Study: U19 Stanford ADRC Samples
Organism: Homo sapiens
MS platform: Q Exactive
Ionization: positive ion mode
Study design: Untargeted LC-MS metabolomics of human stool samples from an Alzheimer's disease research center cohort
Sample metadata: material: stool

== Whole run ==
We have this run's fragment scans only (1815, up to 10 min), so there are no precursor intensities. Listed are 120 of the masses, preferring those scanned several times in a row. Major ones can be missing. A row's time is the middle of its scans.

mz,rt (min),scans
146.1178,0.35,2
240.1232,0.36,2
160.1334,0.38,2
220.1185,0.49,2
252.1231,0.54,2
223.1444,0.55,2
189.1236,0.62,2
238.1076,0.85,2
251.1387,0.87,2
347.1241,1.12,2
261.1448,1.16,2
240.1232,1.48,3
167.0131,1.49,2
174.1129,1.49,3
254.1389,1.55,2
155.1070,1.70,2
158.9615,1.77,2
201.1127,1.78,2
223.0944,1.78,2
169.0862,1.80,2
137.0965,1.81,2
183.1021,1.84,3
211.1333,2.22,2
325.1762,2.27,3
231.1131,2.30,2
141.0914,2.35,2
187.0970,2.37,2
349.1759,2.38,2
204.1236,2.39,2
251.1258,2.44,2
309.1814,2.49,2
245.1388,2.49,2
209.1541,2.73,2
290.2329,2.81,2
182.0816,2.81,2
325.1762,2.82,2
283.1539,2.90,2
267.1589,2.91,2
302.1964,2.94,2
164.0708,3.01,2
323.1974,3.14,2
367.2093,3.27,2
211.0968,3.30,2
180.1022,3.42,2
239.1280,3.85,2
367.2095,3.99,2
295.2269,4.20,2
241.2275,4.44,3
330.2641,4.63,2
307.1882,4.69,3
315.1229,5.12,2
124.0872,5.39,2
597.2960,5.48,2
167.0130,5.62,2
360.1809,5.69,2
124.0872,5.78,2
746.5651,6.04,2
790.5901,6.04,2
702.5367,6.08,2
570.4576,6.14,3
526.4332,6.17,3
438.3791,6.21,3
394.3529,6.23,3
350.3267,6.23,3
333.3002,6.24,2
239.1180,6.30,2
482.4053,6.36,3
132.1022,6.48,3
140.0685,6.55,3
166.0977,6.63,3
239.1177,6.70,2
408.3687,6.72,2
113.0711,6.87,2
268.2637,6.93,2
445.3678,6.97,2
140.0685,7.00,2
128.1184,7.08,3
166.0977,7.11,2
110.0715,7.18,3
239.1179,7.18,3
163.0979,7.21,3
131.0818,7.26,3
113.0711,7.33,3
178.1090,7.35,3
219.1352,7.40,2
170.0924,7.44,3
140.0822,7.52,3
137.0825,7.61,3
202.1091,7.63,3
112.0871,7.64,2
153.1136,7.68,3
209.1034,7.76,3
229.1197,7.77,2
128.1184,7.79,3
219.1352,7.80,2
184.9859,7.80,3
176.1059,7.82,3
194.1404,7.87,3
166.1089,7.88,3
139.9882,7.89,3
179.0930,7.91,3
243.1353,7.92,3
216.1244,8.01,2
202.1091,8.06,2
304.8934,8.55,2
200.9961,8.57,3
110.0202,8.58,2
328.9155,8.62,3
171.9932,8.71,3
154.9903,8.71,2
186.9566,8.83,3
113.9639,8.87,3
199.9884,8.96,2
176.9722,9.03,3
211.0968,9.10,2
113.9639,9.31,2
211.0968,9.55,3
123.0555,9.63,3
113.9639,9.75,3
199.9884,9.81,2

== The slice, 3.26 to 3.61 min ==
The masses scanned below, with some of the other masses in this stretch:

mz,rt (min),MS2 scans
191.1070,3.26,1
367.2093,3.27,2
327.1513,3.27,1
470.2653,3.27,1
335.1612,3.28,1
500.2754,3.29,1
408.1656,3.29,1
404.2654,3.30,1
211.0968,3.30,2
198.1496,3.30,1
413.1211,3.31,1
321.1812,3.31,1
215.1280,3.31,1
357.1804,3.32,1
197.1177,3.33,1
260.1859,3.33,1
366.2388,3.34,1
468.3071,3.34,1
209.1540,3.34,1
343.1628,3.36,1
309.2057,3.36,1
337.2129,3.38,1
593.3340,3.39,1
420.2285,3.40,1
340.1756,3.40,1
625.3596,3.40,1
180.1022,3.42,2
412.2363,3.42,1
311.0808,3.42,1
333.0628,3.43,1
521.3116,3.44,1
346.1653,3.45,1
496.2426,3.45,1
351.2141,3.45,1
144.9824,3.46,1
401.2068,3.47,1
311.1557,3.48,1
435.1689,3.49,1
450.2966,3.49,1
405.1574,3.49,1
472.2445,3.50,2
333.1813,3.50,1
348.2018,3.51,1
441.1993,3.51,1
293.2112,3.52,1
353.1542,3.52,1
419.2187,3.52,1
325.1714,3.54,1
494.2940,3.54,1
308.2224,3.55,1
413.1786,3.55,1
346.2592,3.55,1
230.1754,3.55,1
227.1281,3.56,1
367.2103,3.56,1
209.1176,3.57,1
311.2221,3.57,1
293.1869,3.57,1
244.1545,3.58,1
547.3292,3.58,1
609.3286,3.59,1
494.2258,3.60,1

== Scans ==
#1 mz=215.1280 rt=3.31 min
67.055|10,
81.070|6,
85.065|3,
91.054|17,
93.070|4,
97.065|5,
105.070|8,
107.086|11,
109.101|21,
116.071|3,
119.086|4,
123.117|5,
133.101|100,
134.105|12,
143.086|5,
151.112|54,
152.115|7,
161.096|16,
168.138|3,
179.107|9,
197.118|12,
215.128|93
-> Losses from the precursor: H2O to 197.118, 3 H2O to 161.096, CH2O2 + H2O to 151.112. Assigned product ions: 151.112 C10H15O+, 133.101 C10H13+, 109.101 C8H13+, 91.054 C7H7+. Tentatively the lipid FA 11:2;O2 (C11H18O4, [M+H]+). Estimated probability 0.64.

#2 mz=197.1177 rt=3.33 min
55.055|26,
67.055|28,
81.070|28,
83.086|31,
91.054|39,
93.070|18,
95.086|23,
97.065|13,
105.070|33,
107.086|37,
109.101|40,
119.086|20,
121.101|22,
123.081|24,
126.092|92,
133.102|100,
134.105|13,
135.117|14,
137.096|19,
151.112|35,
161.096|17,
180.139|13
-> Elutes with scan 1, and together they fit one molecule, C11H18O4, as [M+H]+ there and [M+H-H2O]+ here. So this ion is probably C11H17O3+.

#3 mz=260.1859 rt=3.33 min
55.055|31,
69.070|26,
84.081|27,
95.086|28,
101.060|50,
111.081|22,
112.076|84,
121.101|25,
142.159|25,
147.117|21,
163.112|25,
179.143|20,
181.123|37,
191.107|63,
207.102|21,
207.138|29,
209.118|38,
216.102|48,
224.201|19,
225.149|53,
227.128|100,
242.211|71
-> Losses from the precursor: H2O + NH3 to 225.149. Composition C13H26NO4+; not identified further. Estimated probability 0.97.

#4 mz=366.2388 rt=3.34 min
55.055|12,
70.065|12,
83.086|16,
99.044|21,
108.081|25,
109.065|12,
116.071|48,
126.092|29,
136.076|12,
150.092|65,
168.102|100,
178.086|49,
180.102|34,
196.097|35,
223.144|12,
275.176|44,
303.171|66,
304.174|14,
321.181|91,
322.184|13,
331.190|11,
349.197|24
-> Losses from the precursor: C2H7N to 321.181, C3H9NO2 to 275.176. By mass alone: 150.092 C9H12NO+, 126.092 C7H12NO+, 116.071 C5H10NO2+, 108.081 C7H10N+, 99.044 C5H7O2+. Candidate ion formulas, none certain: C19H32N3O4+, score 0.64. The first would be C19H31N3O4 as [M+H]+. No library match.

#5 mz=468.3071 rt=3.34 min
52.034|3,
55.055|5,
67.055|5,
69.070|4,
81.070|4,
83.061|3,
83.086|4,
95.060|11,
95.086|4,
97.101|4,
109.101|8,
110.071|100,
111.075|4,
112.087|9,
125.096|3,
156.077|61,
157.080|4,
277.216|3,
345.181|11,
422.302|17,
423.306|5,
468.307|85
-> Likely formula C24H41N3O6 ([M+H]+, ion C24H42N3O6+). Estimated probability 0.95.

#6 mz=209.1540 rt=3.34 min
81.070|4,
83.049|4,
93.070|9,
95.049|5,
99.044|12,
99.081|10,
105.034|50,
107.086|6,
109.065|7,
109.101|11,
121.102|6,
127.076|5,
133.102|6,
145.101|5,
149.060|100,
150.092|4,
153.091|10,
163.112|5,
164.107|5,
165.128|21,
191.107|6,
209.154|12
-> Likely formula C13H20O2 ([M+H]+, ion C13H21O2+). Estimated probability 0.89.

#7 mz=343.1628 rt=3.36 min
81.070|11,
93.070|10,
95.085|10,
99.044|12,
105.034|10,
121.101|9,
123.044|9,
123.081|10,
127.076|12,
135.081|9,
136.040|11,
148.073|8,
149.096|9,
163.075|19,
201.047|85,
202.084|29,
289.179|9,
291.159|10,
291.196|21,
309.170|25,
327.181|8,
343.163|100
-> Ion formula probably C17H24N2NaO4+. This scan alone may not settle the call. Estimated probability 0.76.

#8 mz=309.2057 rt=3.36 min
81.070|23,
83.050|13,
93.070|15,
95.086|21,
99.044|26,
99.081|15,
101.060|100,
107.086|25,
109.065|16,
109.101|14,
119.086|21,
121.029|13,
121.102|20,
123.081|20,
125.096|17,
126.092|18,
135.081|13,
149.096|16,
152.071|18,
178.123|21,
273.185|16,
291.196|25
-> Losses from the precursor: H2O to 291.196, 2 H2O to 273.185. By mass alone: 107.086 C8H11+, 101.060 C5H9O2+, 99.044 C5H7O2+, 95.086 C7H11+, 81.070 C6H9+. Formula: undetermined. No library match.

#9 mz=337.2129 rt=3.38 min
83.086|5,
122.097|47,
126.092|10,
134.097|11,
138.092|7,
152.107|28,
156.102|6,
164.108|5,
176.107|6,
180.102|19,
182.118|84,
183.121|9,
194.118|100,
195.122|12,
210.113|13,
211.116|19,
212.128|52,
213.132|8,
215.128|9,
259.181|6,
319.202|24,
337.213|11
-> Ion C18H29N2O4+; neutral C18H28N2O4, RDBE 6; structure open.

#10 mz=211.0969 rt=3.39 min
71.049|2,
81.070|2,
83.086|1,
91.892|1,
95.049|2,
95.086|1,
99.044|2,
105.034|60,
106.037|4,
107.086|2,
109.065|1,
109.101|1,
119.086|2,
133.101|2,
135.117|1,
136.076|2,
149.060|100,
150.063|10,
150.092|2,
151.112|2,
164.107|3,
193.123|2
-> Assigned ions: 149.060 C9H9O2+, 105.034 C7H5O+. [M+H]+ of C11H14O4; a weak lead is 2-(2-Hydroxyethoxy)ethyl benzoate, O=C(OCCOCCO)c1ccccc1 or something close to it. Estimated probability 0.52. Class: Benzene and substituted derivatives.
Structure candidates for C11H14O4 [M+H]+, most likely first: 0.44 2-(2-Hydroxyethoxy)ethyl benzoate, O=C(OCCOCCO)c1ccccc1 | 0.56 something else

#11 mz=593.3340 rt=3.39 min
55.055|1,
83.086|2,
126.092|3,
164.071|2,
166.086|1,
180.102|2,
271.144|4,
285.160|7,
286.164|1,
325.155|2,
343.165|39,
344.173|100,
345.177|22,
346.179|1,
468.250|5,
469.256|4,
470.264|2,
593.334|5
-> Peaks explained: 468.250 C26H34N3O5+, 343.165 C19H23N2O4+, 285.160 C17H21N2O2+. Likely formula C33H44N4O6 ([M+H]+, ion C33H45N4O6+). Estimated probability 0.74. Class: Tetrapyrroles and derivatives.
Structure candidates for C33H44N4O6 [M+H]+, most likely first: 0.16 CCC1=C(C)C(Cc2[nH]c(C=C3N=C(CC4NC(=O)C(C)C4CC)C(C)=C3CCC(=O)O)c(CCC(=O)O)c2C)NC1=O (in silico) | 0.84 something else

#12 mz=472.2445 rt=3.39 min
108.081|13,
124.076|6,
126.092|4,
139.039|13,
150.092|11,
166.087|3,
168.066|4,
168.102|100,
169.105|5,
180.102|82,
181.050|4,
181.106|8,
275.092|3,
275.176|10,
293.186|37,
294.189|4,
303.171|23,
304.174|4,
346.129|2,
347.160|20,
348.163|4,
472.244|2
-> Ion formula probably C25H34N3O6+. Estimated probability 0.60.

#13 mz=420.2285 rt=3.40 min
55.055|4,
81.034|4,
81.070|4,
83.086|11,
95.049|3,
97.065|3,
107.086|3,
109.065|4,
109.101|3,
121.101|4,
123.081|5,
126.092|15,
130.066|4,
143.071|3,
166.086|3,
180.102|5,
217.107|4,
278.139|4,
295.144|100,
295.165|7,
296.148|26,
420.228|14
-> Assigned product ions: 295.144 C18H19N2O2+, 126.092 C7H12NO+. Ion formula probably C25H30N3O3+. Estimated probability 0.71.

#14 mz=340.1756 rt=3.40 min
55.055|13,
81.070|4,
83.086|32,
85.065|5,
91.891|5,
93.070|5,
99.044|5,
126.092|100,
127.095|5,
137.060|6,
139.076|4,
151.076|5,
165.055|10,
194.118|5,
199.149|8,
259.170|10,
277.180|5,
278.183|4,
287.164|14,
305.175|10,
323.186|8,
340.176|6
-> Fragment formulas: 126.092 C7H12NO+, 83.086 C6H11+. Ion formula probably C17H26NO6+. Estimated probability 0.65.

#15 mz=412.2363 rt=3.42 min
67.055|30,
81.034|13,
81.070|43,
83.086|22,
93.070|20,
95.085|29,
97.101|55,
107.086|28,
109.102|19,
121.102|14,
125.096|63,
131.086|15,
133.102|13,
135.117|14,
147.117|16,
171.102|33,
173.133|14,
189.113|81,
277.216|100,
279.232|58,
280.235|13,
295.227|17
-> Ion formula probably C18H38NO7S+. Estimated probability 0.72.

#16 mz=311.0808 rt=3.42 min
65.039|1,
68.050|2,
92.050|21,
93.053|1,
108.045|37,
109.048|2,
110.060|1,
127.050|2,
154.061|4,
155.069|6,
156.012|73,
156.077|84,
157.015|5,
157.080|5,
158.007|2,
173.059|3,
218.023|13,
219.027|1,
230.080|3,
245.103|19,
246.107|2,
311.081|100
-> Neutral formula C12H14N4O4S ([M+H]+); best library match Sulfadimethoxine, SMILES COc1cc(NS(=O)(=O)c2ccc(N)cc2)nc(OC)n1. The spectrum does not separate it from Sulfadoxine (COc1ncnc(NS(=O)(=O)c2ccc(N)cc2)c1OC). Class: Benzenoids / Benzene and substituted derivatives.

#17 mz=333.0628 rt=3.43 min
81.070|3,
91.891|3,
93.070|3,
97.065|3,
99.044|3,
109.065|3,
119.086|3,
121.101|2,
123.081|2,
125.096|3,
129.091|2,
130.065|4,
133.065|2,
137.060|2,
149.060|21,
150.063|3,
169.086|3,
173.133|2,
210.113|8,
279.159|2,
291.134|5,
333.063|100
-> Elutes with scan 16, and the two masses fit one molecule, C12H14N4O4S, as [M+H]+ there and [M+Na]+ here. Tentatively Sulfadimethoxine, COc1cc(NS(=O)(=O)c2ccc(N)cc2)nc(OC)n1 (C12H14N4O4S, [M+Na]+). Estimated probability 0.69. Class: Benzene and substituted derivatives. Another ion of the same compound would help confirm this.

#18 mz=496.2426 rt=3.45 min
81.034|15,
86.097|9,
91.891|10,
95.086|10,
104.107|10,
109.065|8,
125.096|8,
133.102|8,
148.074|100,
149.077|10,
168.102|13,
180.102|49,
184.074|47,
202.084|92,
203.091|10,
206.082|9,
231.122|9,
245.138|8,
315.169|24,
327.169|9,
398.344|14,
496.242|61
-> By mass alone: 133.102 C10H13+, 104.107 C5H14NO+, 95.086 C7H11+, 86.097 C5H12N+, 81.034 C5H5O+. Candidate ion formulas, none certain: C25H35N3NaO6+, score 0.10. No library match.

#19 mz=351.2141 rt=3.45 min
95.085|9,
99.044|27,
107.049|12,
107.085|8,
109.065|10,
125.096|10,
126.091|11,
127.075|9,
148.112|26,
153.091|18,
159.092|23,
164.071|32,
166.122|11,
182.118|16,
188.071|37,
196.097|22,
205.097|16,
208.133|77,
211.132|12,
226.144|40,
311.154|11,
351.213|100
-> Ion formula probably C18H32NaO5+. This scan alone may not settle the call. Much of the strong signal is not assigned to this ion.

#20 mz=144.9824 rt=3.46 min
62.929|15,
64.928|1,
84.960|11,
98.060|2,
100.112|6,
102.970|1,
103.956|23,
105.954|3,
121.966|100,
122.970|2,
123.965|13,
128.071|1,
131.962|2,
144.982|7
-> Reads as inorganic or metal-containing ion. Estimated probability 0.80.

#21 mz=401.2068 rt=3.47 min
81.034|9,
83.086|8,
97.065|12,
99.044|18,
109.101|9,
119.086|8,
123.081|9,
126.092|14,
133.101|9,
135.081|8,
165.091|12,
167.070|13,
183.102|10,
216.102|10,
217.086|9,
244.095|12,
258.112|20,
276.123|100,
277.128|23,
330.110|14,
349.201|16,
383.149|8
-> Assigned product ions: 276.123 C15H18NO4+, 258.112 C15H16NO3+. Ion formula probably C22H29N2O5+. Estimated probability 0.77.

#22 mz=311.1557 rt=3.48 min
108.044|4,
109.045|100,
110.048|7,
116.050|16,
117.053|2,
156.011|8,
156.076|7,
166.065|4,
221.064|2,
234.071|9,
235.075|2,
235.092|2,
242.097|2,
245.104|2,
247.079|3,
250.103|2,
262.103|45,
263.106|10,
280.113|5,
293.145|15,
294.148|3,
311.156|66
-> C19H19FN2O, [M+H]+: N-desmethyl-citalopram or an isomer (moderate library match). CNCCCC1(c2ccc(F)cc2)OCc2cc(C#N)ccc21

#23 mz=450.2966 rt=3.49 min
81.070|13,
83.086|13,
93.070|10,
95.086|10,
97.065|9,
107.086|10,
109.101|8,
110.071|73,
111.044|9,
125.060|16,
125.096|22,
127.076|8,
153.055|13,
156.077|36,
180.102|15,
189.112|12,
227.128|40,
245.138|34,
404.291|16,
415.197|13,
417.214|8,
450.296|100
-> Fragment formulas: 227.128 C12H19O4+, 156.077 C6H10N3O2+, 110.071 C5H8N3+. Ion formula probably C24H40N3O5+. Estimated probability 0.85.

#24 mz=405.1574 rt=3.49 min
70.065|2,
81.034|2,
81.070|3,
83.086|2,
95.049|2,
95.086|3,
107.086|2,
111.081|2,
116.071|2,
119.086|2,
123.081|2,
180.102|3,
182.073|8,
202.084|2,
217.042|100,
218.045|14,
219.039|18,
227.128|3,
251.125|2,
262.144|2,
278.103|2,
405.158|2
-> Likely formula C21H25ClN2O4 ([M+H]+, ion C21H26ClN2O4+). Estimated probability 0.95. Class: Benzene and substituted derivatives.
Structure candidates for C21H25ClN2O4 [M+H]+, most likely first: 0.14 O=C(O)COCCN1CCN(C(c2ccc(Cl)cc2)c2cccc(O)c2)CC1 (in silico) | 0.08 O=C(O)COCCN1CCN(C(c2ccccc2)c2ccc(Cl)c(O)c2)CC1 (in silico) | 0.78 something else

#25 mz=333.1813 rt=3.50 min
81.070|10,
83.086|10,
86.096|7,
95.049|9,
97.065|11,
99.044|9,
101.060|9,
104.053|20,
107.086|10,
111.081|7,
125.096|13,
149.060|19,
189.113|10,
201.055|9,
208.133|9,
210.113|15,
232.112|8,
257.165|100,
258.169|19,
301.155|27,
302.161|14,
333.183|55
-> Losses from the precursor: CH4O to 301.155. Likely formula C18H24N2O4 ([M+H]+, ion C18H25N2O4+). This scan alone may not settle the call. Estimated probability 0.91.

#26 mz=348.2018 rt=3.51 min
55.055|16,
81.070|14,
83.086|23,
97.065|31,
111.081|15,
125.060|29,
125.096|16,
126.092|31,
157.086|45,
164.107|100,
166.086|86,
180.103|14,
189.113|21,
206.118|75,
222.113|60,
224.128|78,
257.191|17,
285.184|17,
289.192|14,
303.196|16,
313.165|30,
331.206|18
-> Losses from the precursor: H2O + NH3 to 313.165. Composition C16H30NO7+; not identified further. This scan alone may not settle the call. Estimated probability 0.97.

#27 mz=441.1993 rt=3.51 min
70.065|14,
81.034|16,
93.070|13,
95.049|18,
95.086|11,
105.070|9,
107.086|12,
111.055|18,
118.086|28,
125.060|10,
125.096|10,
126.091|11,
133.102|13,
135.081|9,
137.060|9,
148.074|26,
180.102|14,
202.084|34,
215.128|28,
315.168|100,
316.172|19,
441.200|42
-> By mass alone: 118.086 C5H12NO2+, 111.055 C5H7N2O+, 95.049 C6H7O+, 81.034 C5H5O+, 70.065 C4H8N+. Formula: undetermined. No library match.

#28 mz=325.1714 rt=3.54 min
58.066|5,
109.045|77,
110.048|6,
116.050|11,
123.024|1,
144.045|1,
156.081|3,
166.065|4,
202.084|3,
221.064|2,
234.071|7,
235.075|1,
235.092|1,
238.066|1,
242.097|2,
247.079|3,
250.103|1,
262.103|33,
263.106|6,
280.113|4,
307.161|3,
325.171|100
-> Fragment formulas: 262.103 C18H13FN+, 116.050 C8H6N+, 109.045 C7H6F+, 58.066 C3H8N+. C20H21FN2O, seen as [M+H]+. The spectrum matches Citalopram, CN(C)CCCC1(c2ccc(F)cc2)OCc2cc(C#N)ccc21 (MSI level 2).

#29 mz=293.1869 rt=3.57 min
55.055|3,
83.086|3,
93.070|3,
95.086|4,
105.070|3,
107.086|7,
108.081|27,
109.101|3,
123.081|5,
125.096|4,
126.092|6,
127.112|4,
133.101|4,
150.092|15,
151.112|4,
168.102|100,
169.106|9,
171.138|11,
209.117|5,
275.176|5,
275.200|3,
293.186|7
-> Composition C16H25N2O3+; not identified further. Possibly formed in the source. Estimated probability 0.98.

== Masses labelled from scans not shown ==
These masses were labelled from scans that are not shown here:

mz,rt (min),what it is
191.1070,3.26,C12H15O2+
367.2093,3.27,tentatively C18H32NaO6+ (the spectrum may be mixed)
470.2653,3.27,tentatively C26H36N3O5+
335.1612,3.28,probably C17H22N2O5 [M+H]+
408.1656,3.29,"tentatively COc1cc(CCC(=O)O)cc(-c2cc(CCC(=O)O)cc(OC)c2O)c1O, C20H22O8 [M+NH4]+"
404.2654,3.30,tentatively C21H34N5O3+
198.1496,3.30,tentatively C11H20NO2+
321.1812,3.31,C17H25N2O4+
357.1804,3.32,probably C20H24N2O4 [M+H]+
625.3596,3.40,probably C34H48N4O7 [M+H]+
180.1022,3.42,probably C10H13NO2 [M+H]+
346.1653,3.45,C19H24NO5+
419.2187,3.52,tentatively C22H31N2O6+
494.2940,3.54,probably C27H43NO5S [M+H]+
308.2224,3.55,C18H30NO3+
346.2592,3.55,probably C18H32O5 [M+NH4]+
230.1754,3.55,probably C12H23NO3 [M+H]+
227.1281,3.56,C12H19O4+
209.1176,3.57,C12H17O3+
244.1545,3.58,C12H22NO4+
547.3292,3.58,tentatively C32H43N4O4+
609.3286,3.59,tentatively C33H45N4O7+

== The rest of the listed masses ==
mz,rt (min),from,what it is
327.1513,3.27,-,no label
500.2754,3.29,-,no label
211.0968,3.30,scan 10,"tentatively 2-(2-Hydroxyethoxy)ethyl benzoate or an isomer, C11H14O4 [M+H]+, usually a lab contaminant"
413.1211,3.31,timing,probably [M+Na]+ of the molecule that gives 408.1656 (C20H22O8)
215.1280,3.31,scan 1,"tentatively FA 11:2;O2, C11H18O4 [M+H]+"
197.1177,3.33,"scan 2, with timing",probably [M+H-H2O]+ of the molecule that gives 215.1280 (tentatively FA 11:2;O2)
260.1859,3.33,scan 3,C13H26NO4+
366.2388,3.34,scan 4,no label
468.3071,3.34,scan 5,probably C24H41N3O6 [M+H]+
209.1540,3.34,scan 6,probably C13H20O2 [M+H]+
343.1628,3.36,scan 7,tentatively C17H24N2NaO4+
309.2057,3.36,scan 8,no label
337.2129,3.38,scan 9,C18H29N2O4+
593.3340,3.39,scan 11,probably C33H44N4O6 [M+H]+
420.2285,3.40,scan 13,tentatively C25H30N3O3+
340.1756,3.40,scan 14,tentatively C17H26NO6+
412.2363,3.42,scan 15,tentatively C18H38NO7S+
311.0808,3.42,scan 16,"putatively Sulfadimethoxine or an isomer, C12H14N4O4S [M+H]+, often an added standard"
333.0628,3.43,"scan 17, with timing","probably [M+Na]+ of the molecule that gives 311.0808 (putatively Sulfadimethoxine or an isomer), often an added standard"
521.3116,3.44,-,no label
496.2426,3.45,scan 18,no label
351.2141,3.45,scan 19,tentatively C18H32NaO5+ (the spectrum may be mixed)
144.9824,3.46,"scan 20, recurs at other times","probably an inorganic or metal-containing ion (perhaps background, or a peak's tail)"
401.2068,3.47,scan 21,tentatively C22H29N2O5+
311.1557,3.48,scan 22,"tentatively N-desmethyl-citalopram or an isomer, C19H19FN2O [M+H]+"
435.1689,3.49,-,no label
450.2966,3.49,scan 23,tentatively C24H40N3O5+
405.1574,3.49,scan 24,probably C21H25ClN2O4 [M+H]+
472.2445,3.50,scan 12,tentatively C25H34N3O6+
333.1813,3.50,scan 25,probably C18H24N2O4 [M+H]+
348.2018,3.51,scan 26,probably C16H30NO7+
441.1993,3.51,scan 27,no label
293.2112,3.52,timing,probably [M+H-2H2O]+ of the molecule that gives 346.2592 (C18H32O5)
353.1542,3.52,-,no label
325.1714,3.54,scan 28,"putatively Citalopram, C20H21FN2O [M+H]+"
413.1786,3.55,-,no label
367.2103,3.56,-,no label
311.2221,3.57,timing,probably [M+H-H2O]+ of the molecule that gives 346.2592 (C18H32O5)
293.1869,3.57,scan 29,C16H25N2O3+
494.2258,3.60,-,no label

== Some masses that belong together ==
- At 3.29 min, 2 masses probably come from one molecule, tentatively COc1cc(CCC(=O)O)cc(-c2cc(CCC(=O)O)cc(OC)c2O)c1O (C20H22O8): 408.1656 [M+NH4]+ and 413.1211 [M+Na]+.
- At 3.31 min, 2 masses probably come from one molecule, tentatively FA 11:2;O2 (C11H18O4): 215.1280 [M+H]+ and 197.1177 [M+H-H2O]+.
- At 3.42 min, 2 masses probably come from one molecule, putatively Sulfadimethoxine or an isomer (C12H14N4O4S), often an added standard: 311.0808 [M+H]+ and 333.0628 [M+Na]+.
- At 3.55 min, 3 masses probably come from one molecule, C18H32O5: 346.2592 [M+NH4]+, 311.2221 [M+H-H2O]+ and 293.2112 [M+H-2H2O]+.